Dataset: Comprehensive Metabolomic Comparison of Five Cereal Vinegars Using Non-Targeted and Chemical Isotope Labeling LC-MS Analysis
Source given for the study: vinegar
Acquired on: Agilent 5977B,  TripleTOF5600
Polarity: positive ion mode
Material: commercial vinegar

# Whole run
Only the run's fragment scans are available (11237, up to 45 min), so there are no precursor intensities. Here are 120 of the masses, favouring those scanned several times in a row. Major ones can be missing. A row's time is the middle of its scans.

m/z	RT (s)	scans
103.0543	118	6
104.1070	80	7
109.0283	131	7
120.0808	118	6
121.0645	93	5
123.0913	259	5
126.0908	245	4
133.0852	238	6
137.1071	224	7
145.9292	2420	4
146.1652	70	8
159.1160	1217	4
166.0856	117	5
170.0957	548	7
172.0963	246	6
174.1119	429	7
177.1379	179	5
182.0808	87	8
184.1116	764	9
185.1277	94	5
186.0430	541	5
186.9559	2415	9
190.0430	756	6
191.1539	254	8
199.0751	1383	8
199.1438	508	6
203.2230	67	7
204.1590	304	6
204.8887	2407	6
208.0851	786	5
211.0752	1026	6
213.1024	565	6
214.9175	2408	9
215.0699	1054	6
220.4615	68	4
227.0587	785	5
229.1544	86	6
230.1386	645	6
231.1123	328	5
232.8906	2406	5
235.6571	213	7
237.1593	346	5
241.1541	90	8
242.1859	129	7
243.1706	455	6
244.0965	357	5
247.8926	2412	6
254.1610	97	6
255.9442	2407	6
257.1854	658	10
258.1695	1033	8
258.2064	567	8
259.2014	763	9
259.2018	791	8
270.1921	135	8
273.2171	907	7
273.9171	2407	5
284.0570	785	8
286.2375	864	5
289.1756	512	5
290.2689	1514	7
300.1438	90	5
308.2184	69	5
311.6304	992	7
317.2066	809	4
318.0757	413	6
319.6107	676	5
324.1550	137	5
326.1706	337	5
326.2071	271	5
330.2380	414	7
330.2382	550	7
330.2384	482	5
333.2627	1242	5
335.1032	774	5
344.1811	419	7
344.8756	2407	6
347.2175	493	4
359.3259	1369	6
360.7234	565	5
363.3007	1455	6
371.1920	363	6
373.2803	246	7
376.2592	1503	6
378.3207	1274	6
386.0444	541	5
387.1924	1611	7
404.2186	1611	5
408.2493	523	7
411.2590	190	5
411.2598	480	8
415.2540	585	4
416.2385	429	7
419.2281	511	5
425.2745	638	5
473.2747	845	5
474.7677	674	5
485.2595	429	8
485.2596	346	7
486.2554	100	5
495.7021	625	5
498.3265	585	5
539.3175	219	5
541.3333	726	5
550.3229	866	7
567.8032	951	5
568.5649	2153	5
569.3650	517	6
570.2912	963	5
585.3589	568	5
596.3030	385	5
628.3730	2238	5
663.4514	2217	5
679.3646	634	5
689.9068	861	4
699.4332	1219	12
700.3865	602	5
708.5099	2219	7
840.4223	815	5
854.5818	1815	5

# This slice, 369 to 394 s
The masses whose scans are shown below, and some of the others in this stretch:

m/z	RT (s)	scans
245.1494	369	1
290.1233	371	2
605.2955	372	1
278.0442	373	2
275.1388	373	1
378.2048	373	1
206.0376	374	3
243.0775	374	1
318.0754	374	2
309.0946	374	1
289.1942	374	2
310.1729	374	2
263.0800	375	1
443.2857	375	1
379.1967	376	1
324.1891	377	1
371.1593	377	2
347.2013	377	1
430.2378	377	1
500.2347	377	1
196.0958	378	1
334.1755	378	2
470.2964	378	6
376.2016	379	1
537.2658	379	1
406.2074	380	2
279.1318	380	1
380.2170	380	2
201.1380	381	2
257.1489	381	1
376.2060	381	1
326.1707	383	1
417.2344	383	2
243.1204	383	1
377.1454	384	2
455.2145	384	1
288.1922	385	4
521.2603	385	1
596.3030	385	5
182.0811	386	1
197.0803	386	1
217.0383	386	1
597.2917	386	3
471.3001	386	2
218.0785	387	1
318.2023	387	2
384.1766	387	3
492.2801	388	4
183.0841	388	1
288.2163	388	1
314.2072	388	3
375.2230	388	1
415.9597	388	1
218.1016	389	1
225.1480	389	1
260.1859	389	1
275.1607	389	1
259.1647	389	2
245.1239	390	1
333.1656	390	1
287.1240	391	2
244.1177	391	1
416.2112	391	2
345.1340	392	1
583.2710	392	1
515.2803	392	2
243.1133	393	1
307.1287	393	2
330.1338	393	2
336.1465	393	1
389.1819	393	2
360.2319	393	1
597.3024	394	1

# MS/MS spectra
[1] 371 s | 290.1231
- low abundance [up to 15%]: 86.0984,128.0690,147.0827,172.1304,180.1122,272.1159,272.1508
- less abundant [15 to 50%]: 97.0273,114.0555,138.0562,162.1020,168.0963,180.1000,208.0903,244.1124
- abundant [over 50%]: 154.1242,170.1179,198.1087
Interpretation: Best ion formula, uncertain: C12H20NO7+.

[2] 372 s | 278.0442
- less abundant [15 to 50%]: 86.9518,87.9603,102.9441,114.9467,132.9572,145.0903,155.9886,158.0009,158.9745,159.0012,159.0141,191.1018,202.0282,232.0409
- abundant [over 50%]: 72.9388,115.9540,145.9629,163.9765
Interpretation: Precursor loses CH2O2 to 232.0409. Formula: undetermined. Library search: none.

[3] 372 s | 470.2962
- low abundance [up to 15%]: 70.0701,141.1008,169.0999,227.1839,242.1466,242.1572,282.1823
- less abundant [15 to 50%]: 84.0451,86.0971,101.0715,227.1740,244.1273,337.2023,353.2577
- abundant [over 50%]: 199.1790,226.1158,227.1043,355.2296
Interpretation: Likely formula C22H39N5O6 ([M+H]+, ion C22H40N5O6+). Estimated probability 0.87.
Peak formulas, by exact mass: 84.0451 C4H6NO+; 86.0971 C5H12N+; 101.0715 C4H9N2O+; 226.1158 C5H16N5O5+; 227.1043 C10H15N2O4+; 242.1466 C6H20N5O5+; 282.1823 C14H24N3O3+ (loss of C8H16N2O3)

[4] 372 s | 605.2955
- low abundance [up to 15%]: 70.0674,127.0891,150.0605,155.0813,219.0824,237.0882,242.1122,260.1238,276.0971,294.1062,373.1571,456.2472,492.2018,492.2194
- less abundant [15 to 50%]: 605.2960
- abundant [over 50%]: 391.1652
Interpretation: Likely formula C25H44N6O9S ([M+H]+, ion C25H45N6O9S+). Estimated probability 0.79.
Peak formulas, by exact mass: 155.0813 C7H11N2O2+; 391.1652 C15H27N4O6S+; 605.2960 precursor

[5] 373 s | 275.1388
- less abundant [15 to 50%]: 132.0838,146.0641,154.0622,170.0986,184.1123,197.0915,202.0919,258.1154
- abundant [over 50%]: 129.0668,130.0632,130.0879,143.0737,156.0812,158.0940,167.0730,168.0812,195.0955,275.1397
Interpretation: Likely formula C15H18N2O3 ([M+H]+, ion C15H19N2O3+). Estimated probability 0.75.
Peak formulas, by exact mass: 129.0668 C5H9N2O2+ (loss of C10H10O); 143.0737 C10H9N+•; 154.0622 C8H10O3+•; 156.0812 C11H10N+ (loss of C4H9NO3); 167.0730 C12H9N+•; 168.0812 C12H10N+ (loss of C3H9NO3); 184.1123 C13H14N+ (loss of C2H5NO3); 197.0915 C9H13N2O3+ (loss of C6H6); 275.1397 precursor

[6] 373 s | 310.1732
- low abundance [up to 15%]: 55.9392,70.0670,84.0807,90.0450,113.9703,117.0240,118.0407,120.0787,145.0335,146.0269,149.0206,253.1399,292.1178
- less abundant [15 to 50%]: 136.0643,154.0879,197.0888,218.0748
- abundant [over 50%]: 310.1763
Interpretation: Likely formula C13H25N3O4 ([M+Na]+, ion C13H25N3NaO4+). Another ion of the same compound would help confirm this. Estimated probability 0.92.
Peak formulas, by exact mass: 84.0807 C5H10N+; 118.0407 C6H4N3+; 120.0787 C6H11NNa+ (loss of C7H14N2O4); 136.0643 C7H8N2O+•; 149.0206 C6H6NaO3+ (loss of C7H19N3O); 197.0888 C7H14N2NaO3+ (loss of C6H11NO); 310.1763 precursor

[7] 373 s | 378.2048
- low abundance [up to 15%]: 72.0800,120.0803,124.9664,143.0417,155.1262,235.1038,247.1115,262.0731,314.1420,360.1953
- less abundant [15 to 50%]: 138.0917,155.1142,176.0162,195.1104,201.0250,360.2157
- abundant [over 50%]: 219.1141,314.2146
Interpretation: Best ion formula, uncertain: C16H32N3O5S+.

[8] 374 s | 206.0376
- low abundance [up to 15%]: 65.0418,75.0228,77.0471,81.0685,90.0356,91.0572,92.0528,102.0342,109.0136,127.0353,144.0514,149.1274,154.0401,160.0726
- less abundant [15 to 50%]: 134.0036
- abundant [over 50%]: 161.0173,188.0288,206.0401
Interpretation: Precursor loses H2O to 188.0288, CH3NO to 161.0173. Formula: undetermined. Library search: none.

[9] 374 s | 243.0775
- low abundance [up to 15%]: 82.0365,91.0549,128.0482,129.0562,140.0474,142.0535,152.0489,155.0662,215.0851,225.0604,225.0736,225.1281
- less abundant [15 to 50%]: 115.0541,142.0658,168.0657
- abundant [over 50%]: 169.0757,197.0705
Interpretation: Best ion formula, uncertain: C16H12NaO+. Another ion of the same compound would help confirm this. Much of the strong signal is not assigned to this ion.

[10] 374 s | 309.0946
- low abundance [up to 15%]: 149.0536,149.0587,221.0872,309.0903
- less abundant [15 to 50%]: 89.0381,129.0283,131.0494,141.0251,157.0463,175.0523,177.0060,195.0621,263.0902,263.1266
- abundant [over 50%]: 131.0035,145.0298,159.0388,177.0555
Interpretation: Precursor loses CH2O2 to 263.0902. Fragments with one fitting formula: 89.0381 C7H5+. Formula: undetermined. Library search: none.

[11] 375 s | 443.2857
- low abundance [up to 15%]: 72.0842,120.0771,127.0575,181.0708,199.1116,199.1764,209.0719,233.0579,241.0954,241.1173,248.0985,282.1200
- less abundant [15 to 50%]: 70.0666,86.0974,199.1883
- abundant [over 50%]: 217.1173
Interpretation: Likely formula C21H38N4O6 ([M+H]+, ion C21H39N4O6+). Estimated probability 0.93.
Possible structures for C21H38N4O6 [M+H]+ (probability): 0.05 CCC(C)C(N)C(=O)NC(C(=O)N1CCCC1C(=O)NC(C(=O)O)C(C)O)C(C)CC (in silico); 0.04 CCC(C)C(NC(=O)C(N)CC(C)C)C(=O)N1CCCC1C(=O)NC(C(=O)O)C(C)O (in silico); 0.03 CCC(C)C(N)C(=O)NC(CC(C)C)C(=O)N1CCCC1C(=O)NC(C(=O)O)C(C)O (in silico); 0.88 none of these
Peak formulas, by exact mass: 86.0974 C5H12N+; 181.0708 C6H13O6+; 199.1116 C14H15O+; 209.0719 C13H9N2O+; 217.1173 C9H17N2O4+; 241.1173 C11H17N2O4+; 282.1200 C13H18N2O5+•

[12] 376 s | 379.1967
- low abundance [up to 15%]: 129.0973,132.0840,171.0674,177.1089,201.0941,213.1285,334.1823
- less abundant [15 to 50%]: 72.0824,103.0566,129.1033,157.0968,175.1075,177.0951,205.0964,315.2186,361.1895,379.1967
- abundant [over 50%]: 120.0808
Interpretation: Likely formula C18H26N4O5 ([M+H]+, ion C18H27N4O5+). Estimated probability 0.95.
Possible structures for C18H26N4O5 [M+H]+ (probability): 0.16 CC(C)C(NC(=O)CNC(=O)C(N)Cc1ccccc1)C(=O)NCC(=O)O (in silico); 0.84 none of these
Peak formulas, by exact mass: 120.0808 C8H10N+; 129.1033 C6H13N2O+; 157.0968 C7H13N2O2+; 171.0674 C9H7N4+; 175.1075 C7H15N2O3+; 205.0964 C11H13N2O2+ (loss of C7H14N2O3); 213.1285 C15H17O+ (loss of C3H10N4O4); 361.1895 C18H25N4O4+ (loss of H2O); 379.1967 precursor

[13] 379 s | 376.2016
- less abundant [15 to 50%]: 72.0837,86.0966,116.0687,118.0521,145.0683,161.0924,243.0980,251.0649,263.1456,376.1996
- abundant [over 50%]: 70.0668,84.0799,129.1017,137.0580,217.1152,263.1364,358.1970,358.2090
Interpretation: Fragments with one fitting formula: 86.0966 C5H12N+, 84.0799 C5H10N+. Often a marker: 86.0966 (leucine or isoleucine immonium), 84.0799 (lysine or pipecolate immonium); isomers are possible. Formula: undetermined. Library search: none.

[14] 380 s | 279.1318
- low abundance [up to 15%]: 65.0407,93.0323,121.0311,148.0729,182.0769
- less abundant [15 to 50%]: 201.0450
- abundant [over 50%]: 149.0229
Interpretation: Best ion formula, uncertain: C14H19N2O4+. Estimated probability 0.61.
Peak formulas, by exact mass: 149.0229 C8H5O3+ (loss of C6H14N2O)

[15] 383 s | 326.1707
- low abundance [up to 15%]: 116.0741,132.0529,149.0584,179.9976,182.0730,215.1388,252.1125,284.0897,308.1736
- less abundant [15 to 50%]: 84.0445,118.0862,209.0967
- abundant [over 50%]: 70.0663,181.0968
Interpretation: The ion is C15H24N3O5+. May be an in-source fragment. Estimated probability 1.00.
Peak formulas, by exact mass: 70.0663 C4H8N+; 84.0445 C4H6NO+; 118.0862 C5H12NO2+; 181.0968 C9H13N2O2+ (loss of C6H11NO3)

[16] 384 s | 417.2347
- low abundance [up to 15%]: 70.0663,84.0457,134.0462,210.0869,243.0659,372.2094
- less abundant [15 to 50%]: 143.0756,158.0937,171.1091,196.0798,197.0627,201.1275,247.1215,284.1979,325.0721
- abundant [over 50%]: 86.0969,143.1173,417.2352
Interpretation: Best ion formula, uncertain: C18H33N4O7+. A better scan would help confirm this. Estimated probability 0.74.
Peak formulas, by exact mass: 70.0663 C4H8N+; 84.0457 C4H6NO+; 86.0969 C5H12N+; 143.1173 C7H15N2O+; 201.1275 C14H17O+; 210.0869 C9H12N3O3+; 284.1979 C14H26N3O3+ (loss of C4H7NO4); 417.2352 precursor

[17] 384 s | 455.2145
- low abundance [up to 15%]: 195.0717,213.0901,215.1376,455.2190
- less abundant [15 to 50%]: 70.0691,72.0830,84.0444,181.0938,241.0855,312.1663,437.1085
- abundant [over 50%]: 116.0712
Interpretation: Likely formula C20H30N4O8 ([M+H]+, ion C20H31N4O8+). Estimated probability 0.72.
Possible structures for C20H32N4O9 [M+H-H2O]+ (probability): 0.18 CC(C)C(NC(=O)C(CCC(=O)O)NC(=O)C(N)CCC(=O)O)C(=O)N1CCCC1C(=O)O (in silico); 0.82 none of these
Peak formulas, by exact mass: 84.0444 C4H6NO+; 116.0712 C5H10NO2+; 181.0938 C4H13N4O4+; 195.0717 C4H11N4O5+; 241.0855 C15H13O3+; 312.1663 C12H26NO8+ (loss of C8H5N3); 455.2190 precursor

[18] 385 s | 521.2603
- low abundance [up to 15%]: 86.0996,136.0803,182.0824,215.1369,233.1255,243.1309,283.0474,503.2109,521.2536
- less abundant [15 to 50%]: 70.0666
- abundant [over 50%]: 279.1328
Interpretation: Likely formula C25H36N4O8 ([M+H]+, ion C25H37N4O8+). Estimated probability 0.97.
Peak formulas, by exact mass: 182.0824 C9H12NO3+; 243.1309 C6H19N4O6+; 279.1328 C14H19N2O4+

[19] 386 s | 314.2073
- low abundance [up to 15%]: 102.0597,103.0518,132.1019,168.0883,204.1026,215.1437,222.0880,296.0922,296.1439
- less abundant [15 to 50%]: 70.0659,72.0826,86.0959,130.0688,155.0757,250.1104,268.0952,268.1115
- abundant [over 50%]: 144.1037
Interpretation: Fragments with one fitting formula: 86.0959 C5H12N+, 70.0659 C4H8N+. Often a marker: 86.0959 (leucine or isoleucine immonium), 70.0659 (proline immonium); isomers are possible. Formula: undetermined. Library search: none.

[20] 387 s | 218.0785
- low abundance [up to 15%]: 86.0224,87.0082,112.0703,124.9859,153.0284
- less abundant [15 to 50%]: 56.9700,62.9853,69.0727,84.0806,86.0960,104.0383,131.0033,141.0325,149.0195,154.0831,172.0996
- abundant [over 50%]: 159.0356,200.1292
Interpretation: Fragments with one fitting formula: 87.0082 C3H3O3+, 84.0806 C5H10N+. Often a marker: 84.0806 (lysine or pipecolate immonium); isomers are possible. Formula: undetermined. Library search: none.

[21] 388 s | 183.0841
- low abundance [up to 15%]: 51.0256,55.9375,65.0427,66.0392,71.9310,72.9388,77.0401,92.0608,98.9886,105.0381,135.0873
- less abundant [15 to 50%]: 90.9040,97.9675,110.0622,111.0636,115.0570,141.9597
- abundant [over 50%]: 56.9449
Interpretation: Best ion formula, uncertain: C9H12NO3+. The selected precursor is its M+1 isotope peak.

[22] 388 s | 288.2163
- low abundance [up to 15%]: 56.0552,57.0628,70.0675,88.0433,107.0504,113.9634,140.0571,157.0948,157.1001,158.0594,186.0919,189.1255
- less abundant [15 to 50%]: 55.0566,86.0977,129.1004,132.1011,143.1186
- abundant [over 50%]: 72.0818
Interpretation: Best ion formula, uncertain: C15H30NO4+. Estimated probability 0.74.
Peak formulas, by exact mass: 72.0818 C4H10N+; 86.0977 C5H12N+; 107.0504 C7H7O+; 132.1011 C6H14NO2+ (loss of C9H16O2)

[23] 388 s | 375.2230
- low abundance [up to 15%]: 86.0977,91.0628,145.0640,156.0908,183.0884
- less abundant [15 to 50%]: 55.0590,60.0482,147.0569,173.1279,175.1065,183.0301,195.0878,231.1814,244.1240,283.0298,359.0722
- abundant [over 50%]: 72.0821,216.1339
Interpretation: Best ion formula, uncertain: C16H31N4O6+. This spectrum alone may not be enough to confirm it.

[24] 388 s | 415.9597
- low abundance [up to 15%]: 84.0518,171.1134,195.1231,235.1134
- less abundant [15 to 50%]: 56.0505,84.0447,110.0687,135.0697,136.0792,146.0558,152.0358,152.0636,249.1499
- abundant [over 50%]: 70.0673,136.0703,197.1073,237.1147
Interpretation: Fragments with one fitting formula: 84.0447 C4H6NO+, 56.0505 C3H6N+. Often a marker: 84.0447 (glutamate or glutamine fragment); isomers are possible. Formula: undetermined. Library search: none.

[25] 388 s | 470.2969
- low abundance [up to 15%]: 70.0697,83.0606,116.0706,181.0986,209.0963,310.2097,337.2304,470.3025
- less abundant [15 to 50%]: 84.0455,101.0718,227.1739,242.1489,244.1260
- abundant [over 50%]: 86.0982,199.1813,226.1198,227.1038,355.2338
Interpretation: Likely formula C22H39N5O6 ([M+H]+, ion C22H40N5O6+). Estimated probability 0.90.
Peak formulas, by exact mass: 83.0606 C4H7N2+; 84.0455 C4H6NO+; 101.0718 C4H9N2O+; 116.0706 C5H10NO2+; 181.0986 C9H13N2O2+; 199.1813 C11H23N2O+; 209.0963 C15H13O+; 226.1198 C10H16N3O3+; 227.1038 C10H15N2O4+; 242.1489 C11H20N3O3+; 244.1260 C5H18N5O6+; 310.2097 C11H28N5O5+ (loss of C11H12O); 355.2338 C17H31N4O4+ (loss of C5H9NO2); 470.3025 precursor

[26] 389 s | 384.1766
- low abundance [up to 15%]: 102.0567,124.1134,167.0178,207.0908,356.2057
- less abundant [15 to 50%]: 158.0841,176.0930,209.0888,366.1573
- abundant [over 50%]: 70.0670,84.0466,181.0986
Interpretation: Best ion formula, uncertain: C17H26N3O7+. Estimated probability 0.67.
Possible structures for C17H25N3O7 [M+H]+ (probability): 0.10 CCOC(=O)C(CCC(=O)O)NC(=O)C1CCCN1C(=O)C1CCC(=O)N1 (in silico); 0.90 none of these
Peak formulas, by exact mass: 158.0841 C10H10N2+•; 176.0930 C7H14NO4+; 181.0986 C9H13N2O2+; 207.0908 C14H11N2+

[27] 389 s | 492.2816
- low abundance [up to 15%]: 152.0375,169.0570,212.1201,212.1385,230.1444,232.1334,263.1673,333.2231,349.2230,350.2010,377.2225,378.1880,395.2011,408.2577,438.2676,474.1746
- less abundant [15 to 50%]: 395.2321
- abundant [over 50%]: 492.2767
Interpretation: Best ion formula, uncertain: C22H39N5NaO6+. Another ion of the same compound would help confirm this. Estimated probability 0.77.
Peak formulas, by exact mass: 212.1201 C15H16O+•; 232.1334 C14H18NO2+; 263.1673 C19H21N+•; 350.2010 C11H29N5NaO6+ (loss of C11H10); 395.2011 C17H30N3NaO6+•; 408.2577 C18H35N5NaO4+ (loss of C4H4O2); 438.2676 C19H37N5NaO5+ (loss of C3H2O); 492.2767 precursor

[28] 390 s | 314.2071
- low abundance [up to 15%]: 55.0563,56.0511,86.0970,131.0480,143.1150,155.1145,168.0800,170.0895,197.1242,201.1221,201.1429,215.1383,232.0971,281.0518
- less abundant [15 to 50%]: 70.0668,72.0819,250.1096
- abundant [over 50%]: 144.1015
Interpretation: Fragments with one fitting formula: 86.0970 C5H12N+, 72.0819 C4H10N+. Formula: undetermined. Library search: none.

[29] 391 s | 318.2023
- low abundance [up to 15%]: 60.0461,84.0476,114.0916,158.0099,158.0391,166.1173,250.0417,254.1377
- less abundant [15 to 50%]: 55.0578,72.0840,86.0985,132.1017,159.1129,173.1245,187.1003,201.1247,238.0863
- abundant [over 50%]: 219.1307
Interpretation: The ion is C14H28N3O5+. A better scan would help confirm this. Much of the strong signal is not assigned to this ion.

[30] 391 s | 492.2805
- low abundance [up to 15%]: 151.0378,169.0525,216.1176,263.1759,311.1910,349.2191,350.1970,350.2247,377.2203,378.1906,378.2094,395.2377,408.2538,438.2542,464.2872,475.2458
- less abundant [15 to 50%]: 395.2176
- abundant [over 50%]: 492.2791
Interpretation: Best ion formula, uncertain: C22H39N5NaO6+. Another ion of the same compound would help confirm this. Estimated probability 0.77.
Peak formulas, by exact mass: 169.0525 C11H7NO+•; 311.1910 C11H27N4O6+ (loss of C11H12NNa); 377.2203 C19H29N4O4+; 378.2094 C16H29N5NaO4+ (loss of C6H10O2); 464.2872 C21H39N5NaO5+ (loss of CO); 492.2791 precursor

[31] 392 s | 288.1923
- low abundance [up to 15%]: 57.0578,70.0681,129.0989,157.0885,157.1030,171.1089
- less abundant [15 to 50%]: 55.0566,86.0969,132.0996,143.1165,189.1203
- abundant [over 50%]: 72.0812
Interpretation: Fragments with one fitting formula: 86.0969 C5H12N+, 72.0812 C4H10N+. Often a marker: 86.0969 (leucine or isoleucine immonium); isomers are possible. Formula: undetermined. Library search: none.

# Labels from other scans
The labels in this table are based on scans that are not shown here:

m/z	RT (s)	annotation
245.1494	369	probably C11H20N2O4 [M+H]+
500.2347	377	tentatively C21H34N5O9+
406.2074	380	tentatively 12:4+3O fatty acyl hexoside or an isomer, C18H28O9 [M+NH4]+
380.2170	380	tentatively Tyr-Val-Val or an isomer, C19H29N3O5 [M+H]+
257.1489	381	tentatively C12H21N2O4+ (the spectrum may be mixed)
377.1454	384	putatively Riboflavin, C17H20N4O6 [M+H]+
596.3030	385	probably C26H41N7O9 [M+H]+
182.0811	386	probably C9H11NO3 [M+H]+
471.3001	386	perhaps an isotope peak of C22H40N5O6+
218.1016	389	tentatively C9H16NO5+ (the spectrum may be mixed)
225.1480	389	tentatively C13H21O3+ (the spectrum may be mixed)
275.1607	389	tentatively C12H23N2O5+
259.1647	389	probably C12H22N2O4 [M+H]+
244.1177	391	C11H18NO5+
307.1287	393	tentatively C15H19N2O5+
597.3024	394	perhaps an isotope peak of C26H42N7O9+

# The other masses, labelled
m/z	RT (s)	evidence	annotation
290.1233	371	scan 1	tentatively C12H20NO7+
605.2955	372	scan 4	probably C25H44N6O9S [M+H]+
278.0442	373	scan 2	no label
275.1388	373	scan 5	probably C15H18N2O3 [M+H]+
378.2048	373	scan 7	tentatively C16H32N3O5S+
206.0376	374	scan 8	no label
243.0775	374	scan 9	tentatively C16H12NaO+ (the spectrum may be mixed)
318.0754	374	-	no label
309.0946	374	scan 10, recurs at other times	no label (perhaps background, or a peak's tail)
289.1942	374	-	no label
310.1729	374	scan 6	probably C13H25N3O4 [M+Na]+
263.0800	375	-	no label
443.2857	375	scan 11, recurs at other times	probably C21H38N4O6 [M+H]+ (perhaps background, or a peak's tail)
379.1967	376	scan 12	probably C18H26N4O5 [M+H]+
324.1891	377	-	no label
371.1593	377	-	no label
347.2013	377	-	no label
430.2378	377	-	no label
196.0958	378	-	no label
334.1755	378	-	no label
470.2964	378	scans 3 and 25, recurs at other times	probably C22H39N5O6 [M+H]+ (perhaps background, or a peak's tail)
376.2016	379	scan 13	no label
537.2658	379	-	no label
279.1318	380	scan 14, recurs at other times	tentatively C14H19N2O4+ (perhaps background, or a peak's tail)
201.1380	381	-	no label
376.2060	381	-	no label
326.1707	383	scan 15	C15H24N3O5+
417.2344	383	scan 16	tentatively C18H33N4O7+
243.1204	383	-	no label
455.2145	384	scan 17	probably C20H30N4O8 [M+H]+
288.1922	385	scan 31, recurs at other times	no label (perhaps background, or a peak's tail)
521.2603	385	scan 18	probably C25H36N4O8 [M+H]+
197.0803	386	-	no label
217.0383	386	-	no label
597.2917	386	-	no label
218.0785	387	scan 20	no label
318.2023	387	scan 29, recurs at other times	probably C14H28N3O5+ (the spectrum may be mixed) (perhaps background, or a peak's tail)
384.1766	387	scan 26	tentatively C17H26N3O7+
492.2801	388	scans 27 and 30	tentatively C22H39N5NaO6+
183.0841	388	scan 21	perhaps an isotope peak of C9H12NO3+
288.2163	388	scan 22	tentatively C15H30NO4+
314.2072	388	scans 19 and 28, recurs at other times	no label (perhaps background, or a peak's tail)
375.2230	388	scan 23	tentatively C16H31N4O6+
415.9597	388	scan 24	no label
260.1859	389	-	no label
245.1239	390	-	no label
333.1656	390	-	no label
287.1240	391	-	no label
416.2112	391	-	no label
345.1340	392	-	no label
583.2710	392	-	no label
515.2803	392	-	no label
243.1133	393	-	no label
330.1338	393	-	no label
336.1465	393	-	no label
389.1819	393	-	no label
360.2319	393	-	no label